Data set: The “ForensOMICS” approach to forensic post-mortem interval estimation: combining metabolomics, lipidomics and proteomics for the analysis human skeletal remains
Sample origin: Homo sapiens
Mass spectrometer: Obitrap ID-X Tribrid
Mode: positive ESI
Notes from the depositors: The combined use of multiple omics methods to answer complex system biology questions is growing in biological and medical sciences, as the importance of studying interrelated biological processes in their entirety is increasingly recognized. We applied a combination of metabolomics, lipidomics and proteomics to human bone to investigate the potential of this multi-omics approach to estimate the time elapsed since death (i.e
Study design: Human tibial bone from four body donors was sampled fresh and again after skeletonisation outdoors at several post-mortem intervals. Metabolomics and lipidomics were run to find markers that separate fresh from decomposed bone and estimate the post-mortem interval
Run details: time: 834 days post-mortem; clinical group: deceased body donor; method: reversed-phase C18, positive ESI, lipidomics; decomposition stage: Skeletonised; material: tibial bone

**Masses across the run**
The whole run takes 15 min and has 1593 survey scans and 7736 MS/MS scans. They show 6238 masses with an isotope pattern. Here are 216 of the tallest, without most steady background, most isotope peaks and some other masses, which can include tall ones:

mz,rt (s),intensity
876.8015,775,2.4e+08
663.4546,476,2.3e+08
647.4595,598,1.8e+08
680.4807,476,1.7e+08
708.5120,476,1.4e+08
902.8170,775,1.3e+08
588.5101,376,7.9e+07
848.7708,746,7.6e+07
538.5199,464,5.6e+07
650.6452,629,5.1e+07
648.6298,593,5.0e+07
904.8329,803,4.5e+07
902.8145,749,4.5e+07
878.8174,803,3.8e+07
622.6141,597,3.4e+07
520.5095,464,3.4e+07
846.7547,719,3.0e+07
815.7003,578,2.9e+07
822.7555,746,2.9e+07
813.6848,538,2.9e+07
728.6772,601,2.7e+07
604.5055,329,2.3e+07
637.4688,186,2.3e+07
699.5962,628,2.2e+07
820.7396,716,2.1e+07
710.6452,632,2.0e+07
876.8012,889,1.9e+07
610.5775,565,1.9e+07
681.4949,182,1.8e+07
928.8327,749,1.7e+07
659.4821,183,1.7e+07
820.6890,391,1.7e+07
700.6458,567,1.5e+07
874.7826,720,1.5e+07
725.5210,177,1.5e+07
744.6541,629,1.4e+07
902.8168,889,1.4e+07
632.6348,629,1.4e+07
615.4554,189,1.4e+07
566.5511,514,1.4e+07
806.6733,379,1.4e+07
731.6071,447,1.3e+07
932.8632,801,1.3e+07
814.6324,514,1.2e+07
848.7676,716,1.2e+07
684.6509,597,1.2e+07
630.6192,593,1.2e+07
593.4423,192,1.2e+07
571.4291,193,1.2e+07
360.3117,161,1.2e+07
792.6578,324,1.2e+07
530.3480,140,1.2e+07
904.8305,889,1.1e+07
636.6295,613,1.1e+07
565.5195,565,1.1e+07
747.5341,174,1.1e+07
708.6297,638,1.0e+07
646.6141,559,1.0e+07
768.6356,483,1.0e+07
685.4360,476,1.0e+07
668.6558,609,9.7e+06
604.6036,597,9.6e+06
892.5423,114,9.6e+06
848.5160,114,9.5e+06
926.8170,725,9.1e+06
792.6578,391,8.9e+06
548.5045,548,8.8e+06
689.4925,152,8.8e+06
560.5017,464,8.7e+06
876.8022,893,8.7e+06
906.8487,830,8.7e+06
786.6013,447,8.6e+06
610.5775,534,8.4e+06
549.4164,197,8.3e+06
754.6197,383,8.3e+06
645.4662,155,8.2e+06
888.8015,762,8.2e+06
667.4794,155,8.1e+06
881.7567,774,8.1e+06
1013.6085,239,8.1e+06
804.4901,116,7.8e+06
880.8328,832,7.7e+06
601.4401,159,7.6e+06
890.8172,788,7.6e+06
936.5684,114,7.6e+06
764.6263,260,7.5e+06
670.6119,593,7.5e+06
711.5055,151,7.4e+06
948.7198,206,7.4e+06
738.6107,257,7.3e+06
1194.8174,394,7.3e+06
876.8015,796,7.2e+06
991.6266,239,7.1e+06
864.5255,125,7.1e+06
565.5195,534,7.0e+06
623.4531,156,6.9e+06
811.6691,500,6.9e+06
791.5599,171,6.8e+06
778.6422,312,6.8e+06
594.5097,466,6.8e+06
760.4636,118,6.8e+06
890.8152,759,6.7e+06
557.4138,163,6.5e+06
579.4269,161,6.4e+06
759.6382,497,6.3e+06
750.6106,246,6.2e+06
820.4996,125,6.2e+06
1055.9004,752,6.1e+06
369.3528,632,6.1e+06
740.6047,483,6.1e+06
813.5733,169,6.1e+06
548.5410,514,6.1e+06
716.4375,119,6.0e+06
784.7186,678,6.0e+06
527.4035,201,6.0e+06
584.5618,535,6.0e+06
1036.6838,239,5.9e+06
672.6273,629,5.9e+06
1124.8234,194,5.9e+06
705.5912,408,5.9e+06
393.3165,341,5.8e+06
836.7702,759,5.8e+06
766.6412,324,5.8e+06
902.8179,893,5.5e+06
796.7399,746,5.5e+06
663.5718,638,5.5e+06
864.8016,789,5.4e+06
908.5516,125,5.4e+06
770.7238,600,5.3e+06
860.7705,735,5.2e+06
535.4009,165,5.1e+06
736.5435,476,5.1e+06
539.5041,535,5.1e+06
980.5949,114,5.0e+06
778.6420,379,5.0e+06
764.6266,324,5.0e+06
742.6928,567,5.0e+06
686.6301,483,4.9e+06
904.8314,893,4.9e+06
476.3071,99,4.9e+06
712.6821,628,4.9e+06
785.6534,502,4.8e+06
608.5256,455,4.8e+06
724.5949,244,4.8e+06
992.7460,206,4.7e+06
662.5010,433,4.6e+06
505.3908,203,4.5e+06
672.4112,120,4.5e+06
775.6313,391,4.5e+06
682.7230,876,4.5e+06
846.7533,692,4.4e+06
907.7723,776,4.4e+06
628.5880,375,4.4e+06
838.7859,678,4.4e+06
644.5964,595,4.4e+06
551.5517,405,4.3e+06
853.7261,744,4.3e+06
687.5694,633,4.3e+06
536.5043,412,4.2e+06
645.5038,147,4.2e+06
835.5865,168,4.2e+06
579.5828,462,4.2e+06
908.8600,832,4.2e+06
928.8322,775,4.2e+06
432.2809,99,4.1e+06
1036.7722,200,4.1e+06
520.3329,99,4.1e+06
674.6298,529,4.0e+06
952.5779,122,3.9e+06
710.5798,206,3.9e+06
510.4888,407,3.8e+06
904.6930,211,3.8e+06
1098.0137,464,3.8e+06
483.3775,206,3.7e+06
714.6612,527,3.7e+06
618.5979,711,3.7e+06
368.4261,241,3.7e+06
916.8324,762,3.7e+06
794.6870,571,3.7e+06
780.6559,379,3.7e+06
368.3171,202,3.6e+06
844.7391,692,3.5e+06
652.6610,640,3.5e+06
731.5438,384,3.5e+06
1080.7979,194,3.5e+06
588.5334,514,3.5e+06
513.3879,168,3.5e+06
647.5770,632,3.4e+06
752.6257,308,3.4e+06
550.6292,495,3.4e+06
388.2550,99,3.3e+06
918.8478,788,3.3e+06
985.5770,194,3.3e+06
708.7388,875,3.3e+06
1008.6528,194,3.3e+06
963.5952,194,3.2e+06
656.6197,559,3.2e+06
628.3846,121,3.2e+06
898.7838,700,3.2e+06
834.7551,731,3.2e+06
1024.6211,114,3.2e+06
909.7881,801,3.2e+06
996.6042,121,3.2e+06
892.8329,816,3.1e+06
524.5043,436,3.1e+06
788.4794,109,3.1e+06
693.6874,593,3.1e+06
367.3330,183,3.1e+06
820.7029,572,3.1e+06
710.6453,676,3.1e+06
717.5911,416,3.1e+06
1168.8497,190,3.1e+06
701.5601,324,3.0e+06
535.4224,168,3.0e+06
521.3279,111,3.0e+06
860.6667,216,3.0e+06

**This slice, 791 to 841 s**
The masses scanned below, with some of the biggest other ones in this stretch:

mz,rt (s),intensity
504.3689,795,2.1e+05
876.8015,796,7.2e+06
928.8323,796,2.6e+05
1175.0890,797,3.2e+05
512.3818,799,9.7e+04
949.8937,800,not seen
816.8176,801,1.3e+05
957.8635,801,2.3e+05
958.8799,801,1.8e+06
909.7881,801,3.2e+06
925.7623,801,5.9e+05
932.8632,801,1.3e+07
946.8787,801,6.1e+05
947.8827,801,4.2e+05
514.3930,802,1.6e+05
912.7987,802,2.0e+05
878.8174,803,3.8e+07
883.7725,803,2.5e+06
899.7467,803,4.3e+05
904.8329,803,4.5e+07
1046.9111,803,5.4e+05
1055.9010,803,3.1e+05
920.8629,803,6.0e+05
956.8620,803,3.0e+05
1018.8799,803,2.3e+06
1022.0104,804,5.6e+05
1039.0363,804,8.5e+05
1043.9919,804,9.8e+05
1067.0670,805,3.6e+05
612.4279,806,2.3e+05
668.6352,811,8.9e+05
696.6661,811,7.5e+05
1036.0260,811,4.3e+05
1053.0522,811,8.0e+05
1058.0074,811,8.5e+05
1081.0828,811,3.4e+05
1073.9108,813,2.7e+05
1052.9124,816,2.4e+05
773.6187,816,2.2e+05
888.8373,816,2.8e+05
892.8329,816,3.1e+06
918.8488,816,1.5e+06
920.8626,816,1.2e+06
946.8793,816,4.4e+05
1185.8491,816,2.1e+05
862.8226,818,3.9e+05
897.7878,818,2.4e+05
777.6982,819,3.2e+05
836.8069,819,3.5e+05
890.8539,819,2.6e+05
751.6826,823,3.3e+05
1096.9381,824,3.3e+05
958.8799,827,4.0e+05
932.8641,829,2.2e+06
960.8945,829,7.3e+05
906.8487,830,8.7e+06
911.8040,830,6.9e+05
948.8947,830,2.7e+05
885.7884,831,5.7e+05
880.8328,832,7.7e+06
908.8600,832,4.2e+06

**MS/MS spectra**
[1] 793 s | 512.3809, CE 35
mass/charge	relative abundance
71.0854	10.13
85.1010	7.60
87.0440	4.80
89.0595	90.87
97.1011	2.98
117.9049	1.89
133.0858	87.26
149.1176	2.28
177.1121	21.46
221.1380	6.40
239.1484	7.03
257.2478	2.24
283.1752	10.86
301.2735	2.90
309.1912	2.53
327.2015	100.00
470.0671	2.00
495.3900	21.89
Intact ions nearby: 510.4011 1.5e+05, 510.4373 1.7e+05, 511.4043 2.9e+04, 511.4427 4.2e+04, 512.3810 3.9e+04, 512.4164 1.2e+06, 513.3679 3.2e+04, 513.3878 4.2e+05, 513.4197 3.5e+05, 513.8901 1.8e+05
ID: Fragments with one fitting formula: 89.0595 C4H9O2+, 85.1010 C6H13+, 71.0854 C5H11+. No formula scored well. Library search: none. The spectrum may be mixed.

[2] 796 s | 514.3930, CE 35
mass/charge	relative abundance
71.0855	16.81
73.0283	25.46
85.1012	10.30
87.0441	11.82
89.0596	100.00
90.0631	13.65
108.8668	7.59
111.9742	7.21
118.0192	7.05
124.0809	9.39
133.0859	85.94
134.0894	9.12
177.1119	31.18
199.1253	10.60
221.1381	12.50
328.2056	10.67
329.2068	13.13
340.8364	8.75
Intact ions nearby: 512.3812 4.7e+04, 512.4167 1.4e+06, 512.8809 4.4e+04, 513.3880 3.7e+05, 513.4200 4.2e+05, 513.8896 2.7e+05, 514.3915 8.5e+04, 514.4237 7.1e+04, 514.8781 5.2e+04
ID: Fragments with one fitting formula: 89.0596 C4H9O2+, 87.0441 C4H7O2+, 85.1012 C6H13+, 73.0283 C3H5O2+, 71.0855 C5H11+. No formula scored well. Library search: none. The spectrum may be mixed.

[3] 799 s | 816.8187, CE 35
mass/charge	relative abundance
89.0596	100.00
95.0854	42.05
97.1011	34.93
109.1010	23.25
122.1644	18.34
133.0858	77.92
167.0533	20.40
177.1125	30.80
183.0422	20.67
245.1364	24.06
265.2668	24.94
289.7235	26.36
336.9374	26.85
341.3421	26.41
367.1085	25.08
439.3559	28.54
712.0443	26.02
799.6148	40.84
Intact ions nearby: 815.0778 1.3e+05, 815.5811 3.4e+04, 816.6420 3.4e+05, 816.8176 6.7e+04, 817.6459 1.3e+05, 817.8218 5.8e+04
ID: Fragments with one fitting formula: 109.1010 C8H13+, 97.1011 C7H13+, 95.0854 C7H11+, 89.0596 C4H9O2+. No formula scored well. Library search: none. The spectrum may be mixed.

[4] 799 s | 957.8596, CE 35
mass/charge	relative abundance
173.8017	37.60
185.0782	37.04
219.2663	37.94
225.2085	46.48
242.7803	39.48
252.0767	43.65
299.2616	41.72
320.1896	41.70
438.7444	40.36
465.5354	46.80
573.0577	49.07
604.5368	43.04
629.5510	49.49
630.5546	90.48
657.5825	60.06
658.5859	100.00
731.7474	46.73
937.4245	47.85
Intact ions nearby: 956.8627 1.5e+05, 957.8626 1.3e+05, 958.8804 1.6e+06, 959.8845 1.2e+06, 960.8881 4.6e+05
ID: The ion is C60H113N2O6+. Another ion of the same compound would help confirm this.

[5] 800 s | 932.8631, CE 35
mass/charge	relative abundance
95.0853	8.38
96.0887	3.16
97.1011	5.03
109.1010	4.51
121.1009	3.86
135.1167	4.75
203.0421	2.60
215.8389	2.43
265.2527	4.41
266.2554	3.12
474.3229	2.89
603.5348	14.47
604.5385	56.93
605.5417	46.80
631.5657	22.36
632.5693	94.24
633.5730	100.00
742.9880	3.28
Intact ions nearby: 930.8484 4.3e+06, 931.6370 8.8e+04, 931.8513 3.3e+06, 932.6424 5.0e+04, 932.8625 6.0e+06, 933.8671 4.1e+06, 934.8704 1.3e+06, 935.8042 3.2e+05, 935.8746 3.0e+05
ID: The ion is C59H114NO6+.

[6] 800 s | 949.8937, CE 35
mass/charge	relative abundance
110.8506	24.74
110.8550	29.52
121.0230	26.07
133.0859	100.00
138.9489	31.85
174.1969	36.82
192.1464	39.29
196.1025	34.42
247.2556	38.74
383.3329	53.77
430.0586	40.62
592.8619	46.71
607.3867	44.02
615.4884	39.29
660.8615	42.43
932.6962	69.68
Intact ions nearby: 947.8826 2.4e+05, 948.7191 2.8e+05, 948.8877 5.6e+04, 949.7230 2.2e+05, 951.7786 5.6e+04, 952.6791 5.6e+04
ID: Tentative composition C59H117N2O6+. Another ion of the same compound would help confirm this.

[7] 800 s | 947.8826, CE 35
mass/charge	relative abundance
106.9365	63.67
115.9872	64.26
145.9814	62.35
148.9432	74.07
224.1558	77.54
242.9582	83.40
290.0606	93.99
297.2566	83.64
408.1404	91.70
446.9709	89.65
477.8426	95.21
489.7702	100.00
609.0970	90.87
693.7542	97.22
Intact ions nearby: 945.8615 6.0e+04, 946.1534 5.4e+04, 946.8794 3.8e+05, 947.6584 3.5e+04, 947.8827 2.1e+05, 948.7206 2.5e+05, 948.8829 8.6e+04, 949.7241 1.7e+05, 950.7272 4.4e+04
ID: Tentative composition C60H116NO6+. The selected precursor is its M+1 isotope peak.

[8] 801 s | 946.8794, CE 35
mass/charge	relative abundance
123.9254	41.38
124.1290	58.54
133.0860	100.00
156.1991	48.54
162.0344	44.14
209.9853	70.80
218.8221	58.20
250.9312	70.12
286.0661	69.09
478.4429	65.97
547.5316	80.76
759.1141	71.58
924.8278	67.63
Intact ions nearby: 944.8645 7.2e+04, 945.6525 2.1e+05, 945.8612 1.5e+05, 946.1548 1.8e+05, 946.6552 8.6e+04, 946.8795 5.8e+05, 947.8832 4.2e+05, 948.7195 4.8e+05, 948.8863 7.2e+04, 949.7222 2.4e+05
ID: Tentative composition C60H116NO6+. Much of the strong signal is not assigned to this ion.

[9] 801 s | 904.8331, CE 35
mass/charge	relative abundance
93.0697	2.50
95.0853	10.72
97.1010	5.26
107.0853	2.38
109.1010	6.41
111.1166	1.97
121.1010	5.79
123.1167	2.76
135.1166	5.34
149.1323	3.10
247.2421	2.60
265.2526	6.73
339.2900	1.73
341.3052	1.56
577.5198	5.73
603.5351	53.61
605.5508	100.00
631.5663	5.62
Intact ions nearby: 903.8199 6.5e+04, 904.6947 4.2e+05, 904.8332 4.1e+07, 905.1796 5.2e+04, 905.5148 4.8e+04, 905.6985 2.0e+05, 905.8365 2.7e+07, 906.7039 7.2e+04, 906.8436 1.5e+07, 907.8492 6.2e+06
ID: triacylglycerol; TG 54:2; C57H106O6; [M+NH4]+.
Peaks: 95.0853: C7H11+ | 97.1010: C7H13+ | 109.1010: C8H13+ | 121.1010: C9H13+ | 135.1166: C10H15+ | 265.2526: C18H33O+ | 577.5198: C37H69O4+ | 603.5351: C39H71O4+ | 605.5508: C39H73O4+ | 631.5663: C41H75O4+

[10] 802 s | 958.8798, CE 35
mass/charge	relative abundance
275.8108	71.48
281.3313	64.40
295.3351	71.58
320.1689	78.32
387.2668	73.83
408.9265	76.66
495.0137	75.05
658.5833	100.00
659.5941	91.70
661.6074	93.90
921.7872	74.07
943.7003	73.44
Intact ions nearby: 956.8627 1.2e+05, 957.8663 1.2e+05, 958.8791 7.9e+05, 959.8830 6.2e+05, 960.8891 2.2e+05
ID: The ion is C61H116NO6+.

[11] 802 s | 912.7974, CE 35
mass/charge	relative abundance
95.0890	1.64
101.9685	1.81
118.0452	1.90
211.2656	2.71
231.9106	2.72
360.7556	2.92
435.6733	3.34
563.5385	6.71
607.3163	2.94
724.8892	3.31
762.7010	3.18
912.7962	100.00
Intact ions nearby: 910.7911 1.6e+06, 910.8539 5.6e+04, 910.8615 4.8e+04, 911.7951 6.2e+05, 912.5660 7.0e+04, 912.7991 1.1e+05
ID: The ion is C56H107NNaO6+. Another ion of the same compound would help confirm this.

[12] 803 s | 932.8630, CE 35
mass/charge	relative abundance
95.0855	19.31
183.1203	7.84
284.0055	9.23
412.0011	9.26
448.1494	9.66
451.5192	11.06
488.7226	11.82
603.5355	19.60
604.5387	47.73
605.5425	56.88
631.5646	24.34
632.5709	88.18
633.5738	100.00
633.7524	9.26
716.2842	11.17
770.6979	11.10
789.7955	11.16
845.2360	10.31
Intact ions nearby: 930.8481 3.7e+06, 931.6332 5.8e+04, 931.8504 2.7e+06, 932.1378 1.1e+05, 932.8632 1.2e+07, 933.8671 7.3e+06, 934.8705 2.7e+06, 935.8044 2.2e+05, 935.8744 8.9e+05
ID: The ion is C59H114NO6+.

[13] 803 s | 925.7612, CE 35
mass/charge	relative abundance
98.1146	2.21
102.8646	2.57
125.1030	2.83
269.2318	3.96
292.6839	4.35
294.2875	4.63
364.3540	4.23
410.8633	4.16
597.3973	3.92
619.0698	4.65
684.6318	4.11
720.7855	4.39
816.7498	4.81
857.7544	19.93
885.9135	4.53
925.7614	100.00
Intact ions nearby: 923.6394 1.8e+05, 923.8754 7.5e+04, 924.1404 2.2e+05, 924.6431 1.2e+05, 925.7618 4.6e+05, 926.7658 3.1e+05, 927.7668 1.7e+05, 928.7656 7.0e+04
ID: Elutes with scan 9, and the two masses fit one molecule, C57H106O6, as [M+NH4]+ there and [M+K]+ here. So this ion is probably C57H106KO6+.

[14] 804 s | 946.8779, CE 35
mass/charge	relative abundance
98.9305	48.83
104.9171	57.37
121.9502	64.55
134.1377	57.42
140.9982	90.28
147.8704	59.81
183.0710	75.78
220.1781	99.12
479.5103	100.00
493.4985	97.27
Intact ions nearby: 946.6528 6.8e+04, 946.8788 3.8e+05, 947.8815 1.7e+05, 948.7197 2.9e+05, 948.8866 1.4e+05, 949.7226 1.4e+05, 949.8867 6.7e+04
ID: Tentative composition C60H116NO6+. A better scan would help confirm this. Much of the strong signal is not assigned to this ion.

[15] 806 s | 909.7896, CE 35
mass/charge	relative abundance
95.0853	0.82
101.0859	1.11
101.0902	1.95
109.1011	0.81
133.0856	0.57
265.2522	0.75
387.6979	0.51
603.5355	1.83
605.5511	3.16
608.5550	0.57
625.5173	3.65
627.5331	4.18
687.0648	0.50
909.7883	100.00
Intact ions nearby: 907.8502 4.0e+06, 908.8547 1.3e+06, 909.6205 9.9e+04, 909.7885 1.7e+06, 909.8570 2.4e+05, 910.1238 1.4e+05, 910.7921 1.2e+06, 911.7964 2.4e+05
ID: Elutes with scan 9, and the two masses fit one molecule, C57H106O6, as [M+NH4]+ there and [M+Na]+ here. That would make the ion C57H106NaO6+.
Peaks: 95.0853: C7H11+ | 109.1011: C8H13+ | 265.2522: C18H33O+ | 603.5355: C39H71O4+ | 605.5511: C39H73O4+ | 625.5173: C39H70NaO4+ | 909.7883: C57H106NaO6+ precursor

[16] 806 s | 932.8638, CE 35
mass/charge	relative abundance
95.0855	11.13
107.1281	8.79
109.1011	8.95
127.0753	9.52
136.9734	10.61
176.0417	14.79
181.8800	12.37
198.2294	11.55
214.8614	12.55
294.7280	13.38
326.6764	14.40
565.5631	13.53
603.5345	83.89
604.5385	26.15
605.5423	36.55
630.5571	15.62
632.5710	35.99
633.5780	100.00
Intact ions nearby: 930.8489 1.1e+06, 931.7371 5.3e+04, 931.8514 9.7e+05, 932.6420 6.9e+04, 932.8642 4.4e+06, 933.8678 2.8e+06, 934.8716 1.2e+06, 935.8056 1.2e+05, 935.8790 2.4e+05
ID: Level 3: TG 56:2 | C59H110O6 | [M+NH4]+. Only the total of carbons and double bonds is known.
Peaks: 95.0855: C7H11+ | 109.1011: C8H13+ | 127.0753: C7H11O2+ | 603.5345: C39H71O4+ | 630.5571: C41H74O4+•

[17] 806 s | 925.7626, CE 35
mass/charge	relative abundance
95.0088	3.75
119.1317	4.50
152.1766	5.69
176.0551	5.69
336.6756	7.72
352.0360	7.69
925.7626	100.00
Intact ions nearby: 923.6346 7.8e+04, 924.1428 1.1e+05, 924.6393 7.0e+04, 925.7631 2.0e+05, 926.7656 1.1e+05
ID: Comes out with scan 9, and the two masses fit one molecule, C57H106O6, as [M+NH4]+ there and [M+K]+ here. So this ion is probably C57H106KO6+.

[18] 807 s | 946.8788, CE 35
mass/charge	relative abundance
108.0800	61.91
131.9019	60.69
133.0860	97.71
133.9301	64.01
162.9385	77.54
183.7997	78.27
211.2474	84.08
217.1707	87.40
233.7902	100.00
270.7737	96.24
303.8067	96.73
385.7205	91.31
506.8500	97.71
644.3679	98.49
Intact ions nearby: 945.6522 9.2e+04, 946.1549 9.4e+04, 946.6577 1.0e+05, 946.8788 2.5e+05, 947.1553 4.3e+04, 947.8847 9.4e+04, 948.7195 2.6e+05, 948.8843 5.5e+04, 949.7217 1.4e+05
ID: Tentative composition C60H116NO6+. A better scan would help confirm this. Much of the strong signal is not assigned to this ion.

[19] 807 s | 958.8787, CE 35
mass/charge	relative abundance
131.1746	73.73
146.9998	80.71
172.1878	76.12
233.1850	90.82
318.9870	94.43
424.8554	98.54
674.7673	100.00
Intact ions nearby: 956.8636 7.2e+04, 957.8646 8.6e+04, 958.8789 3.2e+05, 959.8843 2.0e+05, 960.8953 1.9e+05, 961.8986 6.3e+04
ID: The ion is C61H116NO6+. A better scan would help confirm this. Much of the strong signal is not assigned to this ion.

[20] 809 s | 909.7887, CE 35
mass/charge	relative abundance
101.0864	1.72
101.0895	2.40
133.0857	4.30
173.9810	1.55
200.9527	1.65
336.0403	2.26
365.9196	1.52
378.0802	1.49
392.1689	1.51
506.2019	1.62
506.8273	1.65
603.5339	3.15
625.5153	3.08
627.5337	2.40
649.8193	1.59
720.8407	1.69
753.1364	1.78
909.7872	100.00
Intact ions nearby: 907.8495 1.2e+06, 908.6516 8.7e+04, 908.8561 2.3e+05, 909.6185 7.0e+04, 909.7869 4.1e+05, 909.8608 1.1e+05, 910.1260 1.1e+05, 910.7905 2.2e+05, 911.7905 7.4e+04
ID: Elutes with scan 9, and the two masses fit one molecule, C57H106O6, as [M+NH4]+ there and [M+Na]+ here. That would make the ion C57H106NaO6+.

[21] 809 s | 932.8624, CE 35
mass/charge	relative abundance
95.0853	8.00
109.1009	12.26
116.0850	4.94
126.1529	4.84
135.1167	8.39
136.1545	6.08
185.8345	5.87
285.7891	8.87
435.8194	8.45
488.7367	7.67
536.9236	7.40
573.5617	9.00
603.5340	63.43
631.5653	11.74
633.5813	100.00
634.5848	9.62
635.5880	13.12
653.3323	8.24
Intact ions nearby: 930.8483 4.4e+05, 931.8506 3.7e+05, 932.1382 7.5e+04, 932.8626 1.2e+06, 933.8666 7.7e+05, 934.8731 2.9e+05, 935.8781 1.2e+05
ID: Lipid: TG 56:2 (C59H110O6, [M+NH4]+). Only the total of carbons and double bonds is known.
Peaks: 95.0853: C7H11+ | 109.1009: C8H13+ | 135.1167: C10H15+ | 573.5617: C39H73O2+ | 603.5340: C39H71O4+ | 631.5653: C41H75O4+ | 633.5813: C41H77O4+

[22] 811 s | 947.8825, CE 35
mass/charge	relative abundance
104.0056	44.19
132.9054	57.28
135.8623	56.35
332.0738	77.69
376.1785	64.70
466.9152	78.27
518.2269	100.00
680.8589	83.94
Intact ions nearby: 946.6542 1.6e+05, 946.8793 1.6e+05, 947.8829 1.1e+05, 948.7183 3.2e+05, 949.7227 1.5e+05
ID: Tentative composition C60H116NO6+. The selected precursor is its M+1 isotope peak.

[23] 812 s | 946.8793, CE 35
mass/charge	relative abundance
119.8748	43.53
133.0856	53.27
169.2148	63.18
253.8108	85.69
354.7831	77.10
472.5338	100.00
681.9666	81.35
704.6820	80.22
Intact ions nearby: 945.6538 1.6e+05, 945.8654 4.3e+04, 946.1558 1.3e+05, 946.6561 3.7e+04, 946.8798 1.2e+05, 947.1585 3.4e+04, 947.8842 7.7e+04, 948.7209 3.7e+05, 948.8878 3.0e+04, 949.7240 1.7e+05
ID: Tentative composition C60H116NO6+. Much of the strong signal is not assigned to this ion.

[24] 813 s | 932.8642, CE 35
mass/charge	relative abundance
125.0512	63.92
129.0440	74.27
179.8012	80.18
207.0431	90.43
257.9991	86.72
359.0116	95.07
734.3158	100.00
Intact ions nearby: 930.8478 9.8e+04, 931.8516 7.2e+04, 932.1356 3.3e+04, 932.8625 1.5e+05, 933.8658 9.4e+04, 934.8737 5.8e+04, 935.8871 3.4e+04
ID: Tentative composition C59H114NO6+. Much of the strong signal is not assigned to this ion.

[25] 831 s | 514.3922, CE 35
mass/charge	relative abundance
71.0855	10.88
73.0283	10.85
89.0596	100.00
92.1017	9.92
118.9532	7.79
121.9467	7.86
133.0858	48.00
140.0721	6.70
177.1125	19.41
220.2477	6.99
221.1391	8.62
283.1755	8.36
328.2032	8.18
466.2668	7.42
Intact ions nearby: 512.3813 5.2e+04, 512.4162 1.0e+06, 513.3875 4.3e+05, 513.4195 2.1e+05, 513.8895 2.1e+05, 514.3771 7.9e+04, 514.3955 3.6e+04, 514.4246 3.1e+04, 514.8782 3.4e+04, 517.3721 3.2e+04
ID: Fragments with one fitting formula: 89.0596 C4H9O2+, 73.0283 C3H5O2+, 71.0855 C5H11+. No formula scored well. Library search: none. The spectrum may be mixed.

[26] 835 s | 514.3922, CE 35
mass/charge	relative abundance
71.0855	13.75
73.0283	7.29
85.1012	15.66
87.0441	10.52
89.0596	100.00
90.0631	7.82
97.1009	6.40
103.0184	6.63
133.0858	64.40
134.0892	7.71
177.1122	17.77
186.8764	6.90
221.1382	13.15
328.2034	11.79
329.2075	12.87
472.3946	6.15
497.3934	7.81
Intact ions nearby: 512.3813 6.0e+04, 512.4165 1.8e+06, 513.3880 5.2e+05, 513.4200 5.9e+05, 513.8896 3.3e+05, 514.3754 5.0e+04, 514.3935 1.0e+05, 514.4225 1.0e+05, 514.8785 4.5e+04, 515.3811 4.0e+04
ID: Fragments with one fitting formula: 97.1009 C7H13+, 89.0596 C4H9O2+, 87.0441 C4H7O2+, 85.1012 C6H13+, 73.0283 C3H5O2+, 71.0855 C5H11+. No formula scored well. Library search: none. The spectrum may be mixed.

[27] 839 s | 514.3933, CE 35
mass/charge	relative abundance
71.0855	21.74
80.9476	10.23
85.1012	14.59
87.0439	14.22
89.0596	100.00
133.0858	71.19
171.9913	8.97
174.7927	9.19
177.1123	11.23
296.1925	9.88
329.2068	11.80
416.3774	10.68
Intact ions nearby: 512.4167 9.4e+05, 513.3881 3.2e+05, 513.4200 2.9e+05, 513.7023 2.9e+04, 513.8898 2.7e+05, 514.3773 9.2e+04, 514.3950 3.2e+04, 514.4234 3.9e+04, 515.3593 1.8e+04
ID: [M+NH4]+ of C25H52O9; a weak lead is CCCCCCCCCOCCOCCOCCOCCOCCOCCOCCOCCO or something close to it. Estimated probability 0.52. Class: Organooxygen compounds. The spectrum may be mixed.
Peaks: 71.0855: C5H11+ | 85.1012: C6H13+ | 87.0439: C4H7O2+ | 89.0596: C4H9O2+ | 177.1123: C8H17O4+
Possible structures for C25H52O9 [M+NH4]+ (probability): CCCCCCCCCOCCOCCOCCOCCOCCOCCOCCOCCO (0.27) | CC(C)CCCCCCOCCOCCOCCOCCOCCOCCOCCOCCO (in silico) (0.03) | not listed (0.70)

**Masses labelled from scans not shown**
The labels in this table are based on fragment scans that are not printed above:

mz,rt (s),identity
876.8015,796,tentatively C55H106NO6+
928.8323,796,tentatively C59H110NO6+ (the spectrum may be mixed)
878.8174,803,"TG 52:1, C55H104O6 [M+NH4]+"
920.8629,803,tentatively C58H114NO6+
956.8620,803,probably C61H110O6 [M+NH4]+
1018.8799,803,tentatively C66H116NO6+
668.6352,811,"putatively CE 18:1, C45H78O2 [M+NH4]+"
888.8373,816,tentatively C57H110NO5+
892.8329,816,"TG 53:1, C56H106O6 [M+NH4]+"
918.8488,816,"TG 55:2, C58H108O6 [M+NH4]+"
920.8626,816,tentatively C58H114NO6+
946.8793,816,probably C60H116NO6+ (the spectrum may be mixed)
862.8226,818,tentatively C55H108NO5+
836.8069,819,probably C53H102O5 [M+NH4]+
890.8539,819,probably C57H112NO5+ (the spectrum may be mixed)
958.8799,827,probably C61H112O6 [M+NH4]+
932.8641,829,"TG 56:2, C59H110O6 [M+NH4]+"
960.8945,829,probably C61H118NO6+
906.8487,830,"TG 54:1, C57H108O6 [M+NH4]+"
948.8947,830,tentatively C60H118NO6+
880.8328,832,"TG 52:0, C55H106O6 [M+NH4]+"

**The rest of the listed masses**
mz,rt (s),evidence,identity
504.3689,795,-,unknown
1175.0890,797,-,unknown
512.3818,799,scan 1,unknown
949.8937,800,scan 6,"tentatively C59H117N2O6+ (not in the survey scan, so doubtful)"
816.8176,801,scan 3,unknown
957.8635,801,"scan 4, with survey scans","probably an isotope peak of 956.8620, and not the ion that its scan alone suggests"
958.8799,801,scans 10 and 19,probably C61H116NO6+
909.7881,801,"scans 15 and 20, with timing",probably [M+Na]+ of the molecule that gives 904.8329 (TG 54:2)
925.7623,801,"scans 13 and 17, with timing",probably [M+K]+ of the molecule that gives 904.8329 (TG 54:2)
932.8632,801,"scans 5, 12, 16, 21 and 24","TG 56:2, C59H110O6 [M+NH4]+"
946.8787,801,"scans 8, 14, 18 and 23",tentatively C60H116NO6+ (the spectrum may be mixed)
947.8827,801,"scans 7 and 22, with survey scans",probably an isotope peak of 946.8787
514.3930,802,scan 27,"tentatively CCCCCCCCCOCCOCCOCCOCCOCCOCCOCCOCCO or an isomer, C25H52O9 [M+NH4]+ (the spectrum may be mixed), usually a lab contaminant"
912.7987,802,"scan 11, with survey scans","probably an isotope peak of 909.7881, and not the ion that its scan alone suggests"
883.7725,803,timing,probably [M+Na]+ of the molecule that gives 878.8174 (TG 52:1)
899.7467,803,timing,probably [M+K]+ of the molecule that gives 878.8174 (TG 52:1)
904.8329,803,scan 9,"TG 54:2, C57H106O6 [M+NH4]+"
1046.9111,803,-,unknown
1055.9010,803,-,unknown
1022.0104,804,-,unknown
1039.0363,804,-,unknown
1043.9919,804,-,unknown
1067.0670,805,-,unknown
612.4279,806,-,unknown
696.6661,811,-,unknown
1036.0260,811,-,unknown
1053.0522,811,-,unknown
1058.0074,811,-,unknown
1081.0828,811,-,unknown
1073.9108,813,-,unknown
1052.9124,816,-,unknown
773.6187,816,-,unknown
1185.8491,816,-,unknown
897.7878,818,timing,probably [M+Na]+ of the molecule that gives 892.8329 (TG 53:1)
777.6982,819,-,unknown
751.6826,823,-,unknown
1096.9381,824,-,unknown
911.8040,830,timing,probably [M+Na]+ of the molecule that gives 906.8487 (TG 54:1)
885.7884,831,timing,probably [M+Na]+ of the molecule that gives 880.8328 (TG 52:0)
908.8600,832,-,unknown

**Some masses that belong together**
- At 803 s, 3 masses probably come from one molecule, TG 54:2 (C57H106O6): 904.8329 [M+NH4]+, 909.7881 [M+Na]+ and 925.7623 [M+K]+.
- At 803 s, 3 masses probably come from one molecule, TG 52:1 (C55H104O6): 878.8174 [M+NH4]+, 883.7725 [M+Na]+ and 899.7467 [M+K]+.
- At 816 s, 2 masses probably come from one molecule, TG 53:1 (C56H106O6): 892.8329 [M+NH4]+ and 897.7878 [M+Na]+.
- At 830 s, 2 masses probably come from one molecule, TG 54:1 (C57H108O6): 906.8487 [M+NH4]+ and 911.8040 [M+Na]+.
- At 832 s, 2 masses probably come from one molecule, TG 52:0 (C55H106O6): 880.8328 [M+NH4]+ and 885.7884 [M+Na]+.